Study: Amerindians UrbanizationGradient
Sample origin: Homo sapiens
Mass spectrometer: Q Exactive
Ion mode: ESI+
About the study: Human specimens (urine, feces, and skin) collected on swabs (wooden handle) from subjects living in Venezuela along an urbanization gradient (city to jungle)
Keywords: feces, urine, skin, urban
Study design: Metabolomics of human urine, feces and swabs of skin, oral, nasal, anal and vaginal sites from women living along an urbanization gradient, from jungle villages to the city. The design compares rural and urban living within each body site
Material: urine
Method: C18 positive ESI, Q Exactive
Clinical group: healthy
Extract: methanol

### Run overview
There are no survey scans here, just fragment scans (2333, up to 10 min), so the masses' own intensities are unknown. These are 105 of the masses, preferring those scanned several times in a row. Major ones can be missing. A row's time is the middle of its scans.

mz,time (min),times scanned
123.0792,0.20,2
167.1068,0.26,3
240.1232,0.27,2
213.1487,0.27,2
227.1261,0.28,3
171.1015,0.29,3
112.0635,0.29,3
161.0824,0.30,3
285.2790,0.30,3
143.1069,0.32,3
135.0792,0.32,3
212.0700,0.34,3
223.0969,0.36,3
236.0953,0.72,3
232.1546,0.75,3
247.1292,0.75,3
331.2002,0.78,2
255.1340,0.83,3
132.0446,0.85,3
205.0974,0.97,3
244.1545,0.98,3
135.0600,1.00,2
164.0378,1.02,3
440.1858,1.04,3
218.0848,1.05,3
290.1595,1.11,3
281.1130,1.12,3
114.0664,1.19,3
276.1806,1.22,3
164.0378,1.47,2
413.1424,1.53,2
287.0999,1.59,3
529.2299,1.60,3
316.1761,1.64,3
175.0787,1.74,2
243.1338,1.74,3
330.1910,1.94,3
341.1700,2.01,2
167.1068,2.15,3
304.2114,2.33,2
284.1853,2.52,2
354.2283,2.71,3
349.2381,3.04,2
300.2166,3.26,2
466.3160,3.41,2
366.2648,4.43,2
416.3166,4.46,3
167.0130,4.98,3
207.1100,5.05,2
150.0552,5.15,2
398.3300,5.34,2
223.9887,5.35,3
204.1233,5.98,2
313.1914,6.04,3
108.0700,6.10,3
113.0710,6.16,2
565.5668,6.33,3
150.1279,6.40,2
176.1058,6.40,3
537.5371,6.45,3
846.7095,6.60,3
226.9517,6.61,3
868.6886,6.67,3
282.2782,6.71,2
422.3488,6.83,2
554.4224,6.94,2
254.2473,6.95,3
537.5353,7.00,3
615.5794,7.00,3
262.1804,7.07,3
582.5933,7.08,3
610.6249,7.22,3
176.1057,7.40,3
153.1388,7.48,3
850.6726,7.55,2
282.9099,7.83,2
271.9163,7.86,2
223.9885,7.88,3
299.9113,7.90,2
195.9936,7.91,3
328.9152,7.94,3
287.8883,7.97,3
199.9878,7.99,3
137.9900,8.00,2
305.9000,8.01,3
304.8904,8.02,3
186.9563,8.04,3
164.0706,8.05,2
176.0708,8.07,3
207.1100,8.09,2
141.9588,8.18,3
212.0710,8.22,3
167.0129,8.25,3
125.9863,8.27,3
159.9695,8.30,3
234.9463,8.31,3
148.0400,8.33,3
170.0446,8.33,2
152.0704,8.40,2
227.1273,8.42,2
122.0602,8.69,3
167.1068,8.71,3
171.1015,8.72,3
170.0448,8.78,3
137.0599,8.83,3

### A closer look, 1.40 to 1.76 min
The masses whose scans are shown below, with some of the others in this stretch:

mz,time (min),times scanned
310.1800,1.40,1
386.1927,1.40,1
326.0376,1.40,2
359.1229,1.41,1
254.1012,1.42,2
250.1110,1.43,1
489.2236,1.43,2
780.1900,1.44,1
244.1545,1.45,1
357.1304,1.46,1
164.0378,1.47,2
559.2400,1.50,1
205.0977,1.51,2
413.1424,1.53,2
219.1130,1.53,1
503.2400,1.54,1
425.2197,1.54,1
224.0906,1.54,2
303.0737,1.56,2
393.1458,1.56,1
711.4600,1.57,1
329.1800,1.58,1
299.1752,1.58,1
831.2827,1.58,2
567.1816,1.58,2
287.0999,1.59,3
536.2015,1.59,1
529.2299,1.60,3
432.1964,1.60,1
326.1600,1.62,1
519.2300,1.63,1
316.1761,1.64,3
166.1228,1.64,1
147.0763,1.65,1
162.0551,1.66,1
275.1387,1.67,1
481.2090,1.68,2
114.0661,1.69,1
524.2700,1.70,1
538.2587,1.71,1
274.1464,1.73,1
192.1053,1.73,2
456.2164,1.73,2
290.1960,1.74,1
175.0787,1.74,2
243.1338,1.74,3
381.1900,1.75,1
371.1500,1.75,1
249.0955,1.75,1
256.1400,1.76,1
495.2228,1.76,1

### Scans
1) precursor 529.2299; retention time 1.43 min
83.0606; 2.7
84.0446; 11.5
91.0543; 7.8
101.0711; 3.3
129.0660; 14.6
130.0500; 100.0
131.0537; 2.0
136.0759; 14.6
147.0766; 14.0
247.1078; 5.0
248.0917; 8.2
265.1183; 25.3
The ion is C26H33N4O8+. Likely class: Carboxylic acids and derivatives.
Peak formulas, by exact mass:
  265.1183 C13H17N2O4+
  248.0917 C13H14NO4+
  247.1078 C13H15N2O3+
  147.0766 C5H11N2O3+
  136.0759 C8H10NO+
  130.0500 C5H8NO3+
  129.0660 C5H9N2O2+
  91.0543 C7H7+
  84.0446 C4H6NO+

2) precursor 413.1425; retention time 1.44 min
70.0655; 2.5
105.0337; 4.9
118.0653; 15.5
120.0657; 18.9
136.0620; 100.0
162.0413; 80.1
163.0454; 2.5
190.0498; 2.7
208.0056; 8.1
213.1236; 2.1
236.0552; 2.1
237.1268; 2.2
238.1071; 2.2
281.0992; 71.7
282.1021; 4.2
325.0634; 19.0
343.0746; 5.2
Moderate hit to N6-Threonylcarbamoyladenosine, CC(O)C(NC(=O)Nc1ncnc2c1ncn2C1OC(CO)C(O)C1O)C(=O)O; C15H20N6O8 as [M+H]+. The formula is firmer than the structure. Belongs to Nucleosides, nucleotides, and analogues > Purine nucleosides.
Peak formulas, by exact mass:
  281.0992 C10H13N6O4+
  162.0413 C6H4N5O+
  136.0620 C5H6N5+
  120.0657 C4H10NO3+

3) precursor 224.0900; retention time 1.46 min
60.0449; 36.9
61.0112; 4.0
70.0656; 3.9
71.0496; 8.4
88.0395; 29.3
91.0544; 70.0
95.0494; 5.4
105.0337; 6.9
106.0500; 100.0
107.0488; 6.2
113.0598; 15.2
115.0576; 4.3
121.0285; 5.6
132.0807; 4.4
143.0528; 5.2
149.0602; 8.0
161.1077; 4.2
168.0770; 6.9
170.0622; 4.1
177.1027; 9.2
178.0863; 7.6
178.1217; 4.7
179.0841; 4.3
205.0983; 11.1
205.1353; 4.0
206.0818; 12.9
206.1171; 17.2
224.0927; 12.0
Likely formula C11H13NO4 ([M+H]+, ion C11H14NO4+). Likely class: Carboxylic acids and derivatives.
Candidates for C11H13NO4 [M+H]+, with the chance of each:
  phenylacetylserine, O=C(Cc1ccccc1)NC(CO)C(=O)O 21%
  none of these 79%
Peak formulas, by exact mass:
  224.0927 precursor
  206.0818 C11H12NO3+
  178.0863 C10H12NO2+
  149.0602 C9H9O2+
  132.0807 C9H10N+
  121.0285 C7H5O2+
  113.0598 C6H9O2+
  107.0488 C7H7O+
  106.0500 C3H8NO3+
  105.0337 C7H5O+
  95.0494 C6H7O+
  91.0544 C7H7+
  88.0395 C3H6NO2+
  71.0496 C4H7O+
  60.0449 C2H6NO+

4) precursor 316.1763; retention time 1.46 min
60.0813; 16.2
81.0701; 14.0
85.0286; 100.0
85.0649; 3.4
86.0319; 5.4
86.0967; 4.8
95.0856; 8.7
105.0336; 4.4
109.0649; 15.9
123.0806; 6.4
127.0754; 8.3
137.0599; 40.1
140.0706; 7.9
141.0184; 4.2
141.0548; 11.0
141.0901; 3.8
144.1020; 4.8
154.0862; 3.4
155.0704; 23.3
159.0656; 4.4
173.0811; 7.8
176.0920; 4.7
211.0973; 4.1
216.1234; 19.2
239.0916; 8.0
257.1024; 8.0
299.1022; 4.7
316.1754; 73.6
CAR 8:2;O2, C15H25NO6, [M+H]+; acylcarnitine by its class-specific fragments.
Peak formulas, by exact mass:
  316.1754 precursor
  257.1024 C12H17O6+
  239.0916 C12H15O5+
  216.1234 C10H18NO4+
  211.0973 C11H15O4+
  176.0920 C7H14NO4+
  173.0811 C8H13O4+
  159.0656 C7H11O4+
  155.0704 C8H11O3+
  144.1020 C7H14NO2+
  141.0548 C7H9O3+
  141.0184 C6H5O4+
  140.0706 C7H10NO2+
  137.0599 C8H9O2+
  127.0754 C7H11O2+
  123.0806 C8H11O+
  109.0649 C7H9O+
  105.0336 C7H5O+
  95.0856 C7H11+
  86.0967 C5H12N+
  85.0286 C4H5O2+
  81.0701 C6H9+
  60.0813 C3H10N+

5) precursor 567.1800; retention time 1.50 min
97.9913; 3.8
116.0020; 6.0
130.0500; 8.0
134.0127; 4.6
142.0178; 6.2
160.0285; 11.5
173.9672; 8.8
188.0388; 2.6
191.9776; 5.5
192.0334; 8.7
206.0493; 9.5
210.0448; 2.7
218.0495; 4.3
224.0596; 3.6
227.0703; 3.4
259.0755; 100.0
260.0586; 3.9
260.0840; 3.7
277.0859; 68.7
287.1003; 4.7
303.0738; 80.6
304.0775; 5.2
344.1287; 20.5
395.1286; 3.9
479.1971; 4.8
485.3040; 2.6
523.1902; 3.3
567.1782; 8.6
Small ions: 130.0500 C5H8NO3+. Formula candidates: C18H36N2O16P+, score 0.13.

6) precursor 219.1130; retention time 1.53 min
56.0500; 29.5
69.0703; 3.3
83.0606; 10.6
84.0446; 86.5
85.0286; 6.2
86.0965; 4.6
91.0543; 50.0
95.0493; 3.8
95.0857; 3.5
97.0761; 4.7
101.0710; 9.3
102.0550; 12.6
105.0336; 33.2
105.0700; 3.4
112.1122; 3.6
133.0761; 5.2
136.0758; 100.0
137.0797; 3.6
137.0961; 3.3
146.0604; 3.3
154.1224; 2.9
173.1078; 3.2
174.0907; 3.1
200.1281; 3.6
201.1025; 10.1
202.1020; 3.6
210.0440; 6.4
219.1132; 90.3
Likely formula C12H14N2O2 ([M+H]+, ion C12H15N2O2+).
Peak formulas, by exact mass:
  219.1132 precursor
  201.1025 C12H13N2O+
  136.0758 C8H10NO+
  133.0761 C8H9N2+
  105.0336 C7H5O+
  102.0550 C4H8NO2+
  101.0710 C4H9N2O+
  97.0761 C5H9N2+
  91.0543 C7H7+
  85.0286 C4H5O2+
  84.0446 C4H6NO+
  83.0606 C4H7N2+
  56.0500 C3H6N+

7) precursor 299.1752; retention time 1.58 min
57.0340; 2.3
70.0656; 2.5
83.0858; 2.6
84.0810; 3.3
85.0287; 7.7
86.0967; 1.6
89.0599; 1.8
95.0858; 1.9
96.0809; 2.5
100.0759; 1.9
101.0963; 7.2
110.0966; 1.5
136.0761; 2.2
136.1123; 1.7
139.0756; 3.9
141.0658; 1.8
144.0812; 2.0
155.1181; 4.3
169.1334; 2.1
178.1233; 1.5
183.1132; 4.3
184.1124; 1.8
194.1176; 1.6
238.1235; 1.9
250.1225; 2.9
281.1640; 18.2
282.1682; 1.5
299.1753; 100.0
Ion formula probably C18H23N2O2+.
Peak formulas, by exact mass:
  299.1753 precursor
  281.1640 C18H21N2O+
  250.1225 C17H16NO+
  238.1235 C16H16NO+
  194.1176 C11H16NO2+
  184.1124 C13H14N+
  183.1132 C9H15N2O2+
  178.1233 C11H16NO+
  169.1334 C9H17N2O+
  155.1181 C8H15N2O+
  144.0812 C10H10N+
  141.0658 C6H9N2O2+
  139.0756 C8H11O2+
  136.1123 C9H14N+
  136.0761 C8H10NO+
  110.0966 C7H12N+
  101.0963 C6H13O+
  100.0759 C5H10NO+
  96.0809 C6H10N+
  95.0858 C7H11+
  86.0967 C5H12N+
  85.0287 C4H5O2+
  84.0810 C5H10N+
  83.0858 C6H11+
  70.0656 C4H8N+
  57.0340 C3H5O+

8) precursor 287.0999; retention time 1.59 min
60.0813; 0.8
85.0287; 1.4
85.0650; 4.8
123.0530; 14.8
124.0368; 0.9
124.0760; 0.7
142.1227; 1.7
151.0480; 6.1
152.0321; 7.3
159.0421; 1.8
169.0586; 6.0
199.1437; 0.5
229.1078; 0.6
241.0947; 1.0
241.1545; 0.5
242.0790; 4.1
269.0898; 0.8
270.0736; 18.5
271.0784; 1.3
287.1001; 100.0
Formula C13H16N2O4, ion [M+Na]+. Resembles Phenylacetylglutamine (NC(=O)CCC(NC(=O)Cc1ccccc1)C(=O)O) but not peak for peak; possibly an isomer. (Carboxylic acids and derivatives).
Peak formulas, by exact mass:
  287.1001 precursor
  270.0736 C13H13NNaO4+
  169.0586 C5H10N2NaO3+
  152.0321 C5H7NNaO3+
  151.0480 C5H8N2NaO2+
  123.0530 C4H8N2NaO+

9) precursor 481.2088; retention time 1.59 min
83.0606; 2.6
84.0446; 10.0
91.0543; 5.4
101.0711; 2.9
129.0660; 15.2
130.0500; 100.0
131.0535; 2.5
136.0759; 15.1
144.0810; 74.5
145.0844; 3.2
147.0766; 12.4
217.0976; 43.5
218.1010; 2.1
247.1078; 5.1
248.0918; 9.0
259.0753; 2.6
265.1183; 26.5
Small ions: 147.0766 C5H11N2O3+, 144.0810 C10H10N+, 130.0500 C5H8NO3+, 129.0660 C5H9N2O2+, 91.0543 C7H7+, 84.0446 C4H6NO+.

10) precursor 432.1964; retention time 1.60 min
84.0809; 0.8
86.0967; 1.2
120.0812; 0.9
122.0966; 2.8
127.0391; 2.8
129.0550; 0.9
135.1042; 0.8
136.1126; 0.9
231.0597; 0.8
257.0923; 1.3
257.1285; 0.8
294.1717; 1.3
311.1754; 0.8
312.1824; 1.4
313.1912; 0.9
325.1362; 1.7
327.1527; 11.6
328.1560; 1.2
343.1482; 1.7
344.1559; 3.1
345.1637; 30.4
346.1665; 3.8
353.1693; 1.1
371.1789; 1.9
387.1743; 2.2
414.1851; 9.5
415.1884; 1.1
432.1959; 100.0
Mass differences fit H2O to 414.1851. Small ions: 122.0966 C8H12N+. Formula candidates: C22H30N3O4S+, score 0.40.

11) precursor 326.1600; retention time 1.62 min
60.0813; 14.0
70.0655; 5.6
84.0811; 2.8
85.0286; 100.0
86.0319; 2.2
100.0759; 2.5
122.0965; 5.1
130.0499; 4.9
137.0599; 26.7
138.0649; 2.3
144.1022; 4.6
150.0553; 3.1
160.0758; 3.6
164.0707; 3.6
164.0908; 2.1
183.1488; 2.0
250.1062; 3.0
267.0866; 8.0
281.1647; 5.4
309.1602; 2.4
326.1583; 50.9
Likely formula C16H23NO6 ([M+H]+, ion C16H24NO6+).
Candidates for C16H23NO6 [M+H]+, with the chance of each:
  COc1cc(CC(=O)OC(CC(=O)[O-])C[N+](C)(C)C)ccc1O (in silico) 15%
  none of these 85%
Peak formulas, by exact mass:
  326.1583 precursor
  267.0866 C13H15O6+
  144.1022 C7H14NO2+
  137.0599 C8H9O2+
  130.0499 C5H8NO3+
  122.0965 C8H12N+
  85.0286 C4H5O2+
  70.0655 C4H8N+
  60.0813 C3H10N+

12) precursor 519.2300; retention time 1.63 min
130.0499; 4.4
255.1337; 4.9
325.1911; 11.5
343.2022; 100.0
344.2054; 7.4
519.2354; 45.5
Formula candidates: C21H35N4O11+, score 0.09.

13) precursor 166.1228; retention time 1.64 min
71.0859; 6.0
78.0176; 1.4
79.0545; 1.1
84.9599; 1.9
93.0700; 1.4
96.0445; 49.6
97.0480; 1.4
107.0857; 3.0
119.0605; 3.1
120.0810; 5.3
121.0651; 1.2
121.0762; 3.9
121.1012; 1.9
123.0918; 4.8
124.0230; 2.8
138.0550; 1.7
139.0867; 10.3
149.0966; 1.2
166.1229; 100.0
The ion is C10H16NO+.
Peak formulas, by exact mass:
  166.1229 precursor
  120.0810 C8H10N+
  107.0857 C8H11+
  96.0445 C5H6NO+
  71.0859 C5H11+

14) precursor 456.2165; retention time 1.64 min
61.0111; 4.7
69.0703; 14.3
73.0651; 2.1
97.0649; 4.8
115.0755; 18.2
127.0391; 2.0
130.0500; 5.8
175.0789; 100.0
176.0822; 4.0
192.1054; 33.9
Small ions: 130.0500 C5H8NO3+, 69.0703 C5H9+. Formula candidates: C21H34N3O6S+, score 0.29.

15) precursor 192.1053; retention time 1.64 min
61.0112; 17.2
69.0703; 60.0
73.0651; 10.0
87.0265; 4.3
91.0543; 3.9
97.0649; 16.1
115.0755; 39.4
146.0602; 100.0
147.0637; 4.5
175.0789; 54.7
The ion is C8H18NO2S+.
Peak formulas, by exact mass:
  175.0789 C8H15O2S+
  115.0755 C6H11O2+
  97.0649 C6H9O+
  87.0265 C4H7S+
  73.0651 C4H9O+
  69.0703 C5H9+
  61.0112 C2H5S+

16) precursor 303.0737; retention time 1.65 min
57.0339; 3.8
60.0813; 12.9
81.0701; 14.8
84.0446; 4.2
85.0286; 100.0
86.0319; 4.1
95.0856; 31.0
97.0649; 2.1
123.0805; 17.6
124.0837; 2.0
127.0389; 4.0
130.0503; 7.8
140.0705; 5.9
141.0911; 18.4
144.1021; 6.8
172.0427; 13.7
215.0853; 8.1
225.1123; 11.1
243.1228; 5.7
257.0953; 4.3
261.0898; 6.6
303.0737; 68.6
Comes out with scan 8, and together they fit one molecule, C13H16N2O4, as [M+Na]+ there and [M+K]+ here. Likely Phenylacetylglutamine, NC(=O)CCC(NC(=O)Cc1ccccc1)C(=O)O (C13H16N2O4, [M+K]+). Another ion of the same compound would help confirm this.
Peak formulas, by exact mass:
  303.0737 precursor
  144.1021 C7H14NO2+
  141.0911 C8H13O2+
  140.0705 C7H10NO2+
  130.0503 C5H8NO3+
  123.0805 C8H11O+
  95.0856 C7H11+
  85.0286 C4H5O2+
  84.0446 C4H6NO+
  81.0701 C6H9+
  60.0813 C3H10N+

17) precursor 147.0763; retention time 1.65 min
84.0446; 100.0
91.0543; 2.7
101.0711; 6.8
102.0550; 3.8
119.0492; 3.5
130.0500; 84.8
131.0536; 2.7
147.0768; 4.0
The ion is C5H11N2O3+. Likely class: Carboxylic acids and derivatives. Possibly formed in the source.
Peak formulas, by exact mass:
  147.0768 precursor
  130.0500 C5H8NO3+
  101.0711 C4H9N2O+
  84.0446 C4H6NO+

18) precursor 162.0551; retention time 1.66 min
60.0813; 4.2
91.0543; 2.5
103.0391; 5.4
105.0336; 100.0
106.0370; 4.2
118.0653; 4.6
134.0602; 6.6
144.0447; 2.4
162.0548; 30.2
The ion is C9H8NO2+.
Peak formulas, by exact mass:
  162.0548 precursor
  134.0602 C8H8NO+
  118.0653 C8H8N+
  105.0336 C7H5O+

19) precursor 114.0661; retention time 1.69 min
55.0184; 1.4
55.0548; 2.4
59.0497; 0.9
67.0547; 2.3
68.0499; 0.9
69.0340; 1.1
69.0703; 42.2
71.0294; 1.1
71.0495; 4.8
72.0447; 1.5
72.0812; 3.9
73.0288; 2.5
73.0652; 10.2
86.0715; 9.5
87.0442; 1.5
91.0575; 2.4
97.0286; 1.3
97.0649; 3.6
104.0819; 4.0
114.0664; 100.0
Ion formula probably C4H8N3O+. The call may need more than this one scan.

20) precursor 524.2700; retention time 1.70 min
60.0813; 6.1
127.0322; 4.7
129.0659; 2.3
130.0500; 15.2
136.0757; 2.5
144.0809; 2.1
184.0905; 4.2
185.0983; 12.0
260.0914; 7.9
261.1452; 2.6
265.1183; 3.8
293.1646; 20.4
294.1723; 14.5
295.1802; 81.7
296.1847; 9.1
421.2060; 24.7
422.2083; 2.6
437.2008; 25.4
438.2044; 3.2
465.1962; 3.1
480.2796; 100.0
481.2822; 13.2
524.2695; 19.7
Mass differences fit CO2 to 480.2796. Small ions: 130.0500 C5H8NO3+, 60.0813 C3H10N+.

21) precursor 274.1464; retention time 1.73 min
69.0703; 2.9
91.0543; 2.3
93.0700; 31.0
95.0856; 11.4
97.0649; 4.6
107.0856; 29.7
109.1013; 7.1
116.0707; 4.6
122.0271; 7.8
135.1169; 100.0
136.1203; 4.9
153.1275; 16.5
The ion is C13H24NO3S+.
Peak formulas, by exact mass:
  153.1275 C10H17O+
  135.1169 C10H15+
  122.0271 C3H8NO2S+
  116.0707 C5H10NO2+
  109.1013 C8H13+
  107.0856 C8H11+
  97.0649 C6H9O+
  95.0856 C7H11+
  93.0700 C7H9+

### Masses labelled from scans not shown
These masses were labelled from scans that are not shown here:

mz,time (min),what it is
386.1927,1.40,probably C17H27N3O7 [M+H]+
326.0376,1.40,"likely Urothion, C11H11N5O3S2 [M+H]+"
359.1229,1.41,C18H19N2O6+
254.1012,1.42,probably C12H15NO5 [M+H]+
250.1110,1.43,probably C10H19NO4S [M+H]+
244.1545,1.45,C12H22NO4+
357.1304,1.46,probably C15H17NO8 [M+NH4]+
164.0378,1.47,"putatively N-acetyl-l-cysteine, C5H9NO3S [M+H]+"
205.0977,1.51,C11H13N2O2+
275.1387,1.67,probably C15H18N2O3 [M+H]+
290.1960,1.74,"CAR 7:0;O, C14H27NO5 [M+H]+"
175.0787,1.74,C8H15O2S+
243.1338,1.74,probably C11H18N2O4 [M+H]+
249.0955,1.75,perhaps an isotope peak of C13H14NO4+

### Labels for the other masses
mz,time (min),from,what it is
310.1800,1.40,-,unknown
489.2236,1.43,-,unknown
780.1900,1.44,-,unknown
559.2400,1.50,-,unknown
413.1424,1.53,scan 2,"tentatively N6-Threonylcarbamoyladenosine or an isomer, C15H20N6O8 [M+H]+"
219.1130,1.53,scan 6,probably C12H14N2O2 [M+H]+
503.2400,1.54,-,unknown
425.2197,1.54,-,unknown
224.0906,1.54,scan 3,probably C11H13NO4 [M+H]+
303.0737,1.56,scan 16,"likely Phenylacetylglutamine, C13H16N2O4 [M+K]+"
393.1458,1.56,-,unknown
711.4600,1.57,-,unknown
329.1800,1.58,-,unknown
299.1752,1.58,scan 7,tentatively C18H23N2O2+
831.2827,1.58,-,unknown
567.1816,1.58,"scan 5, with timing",probably [2M+K]+ of the molecule that gives 303.0737 (likely Phenylacetylglutamine)
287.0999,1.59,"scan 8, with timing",probably [M+Na]+ of the molecule that gives 303.0737 (likely Phenylacetylglutamine)
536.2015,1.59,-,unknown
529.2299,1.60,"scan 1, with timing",probably [2M+H]+ of the molecule that gives 303.0737 (likely Phenylacetylglutamine)
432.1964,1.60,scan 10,unknown
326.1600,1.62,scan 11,probably C16H23NO6 [M+H]+
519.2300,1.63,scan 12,unknown
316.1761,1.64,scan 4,"CAR 8:2;O2, C15H25NO6 [M+H]+"
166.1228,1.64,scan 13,C10H16NO+
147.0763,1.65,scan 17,C5H11N2O3+
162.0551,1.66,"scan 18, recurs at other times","C9H8NO2+ (perhaps background, or a peak's tail)"
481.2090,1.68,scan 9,unknown
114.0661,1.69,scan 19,tentatively C4H8N3O+
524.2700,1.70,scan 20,unknown
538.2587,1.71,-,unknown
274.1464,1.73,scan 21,C13H24NO3S+
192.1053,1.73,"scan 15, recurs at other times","C8H18NO2S+ (perhaps background, or a peak's tail)"
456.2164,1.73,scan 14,unknown
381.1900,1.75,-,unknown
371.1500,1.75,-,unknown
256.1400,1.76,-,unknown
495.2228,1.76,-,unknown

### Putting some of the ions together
- At 1.56 min, 4 masses probably come from one molecule, likely Phenylacetylglutamine (C13H16N2O4): 303.0737 [M+K]+, 287.0999 [M+Na]+, 529.2299 [2M+H]+ and 567.1816 [2M+K]+.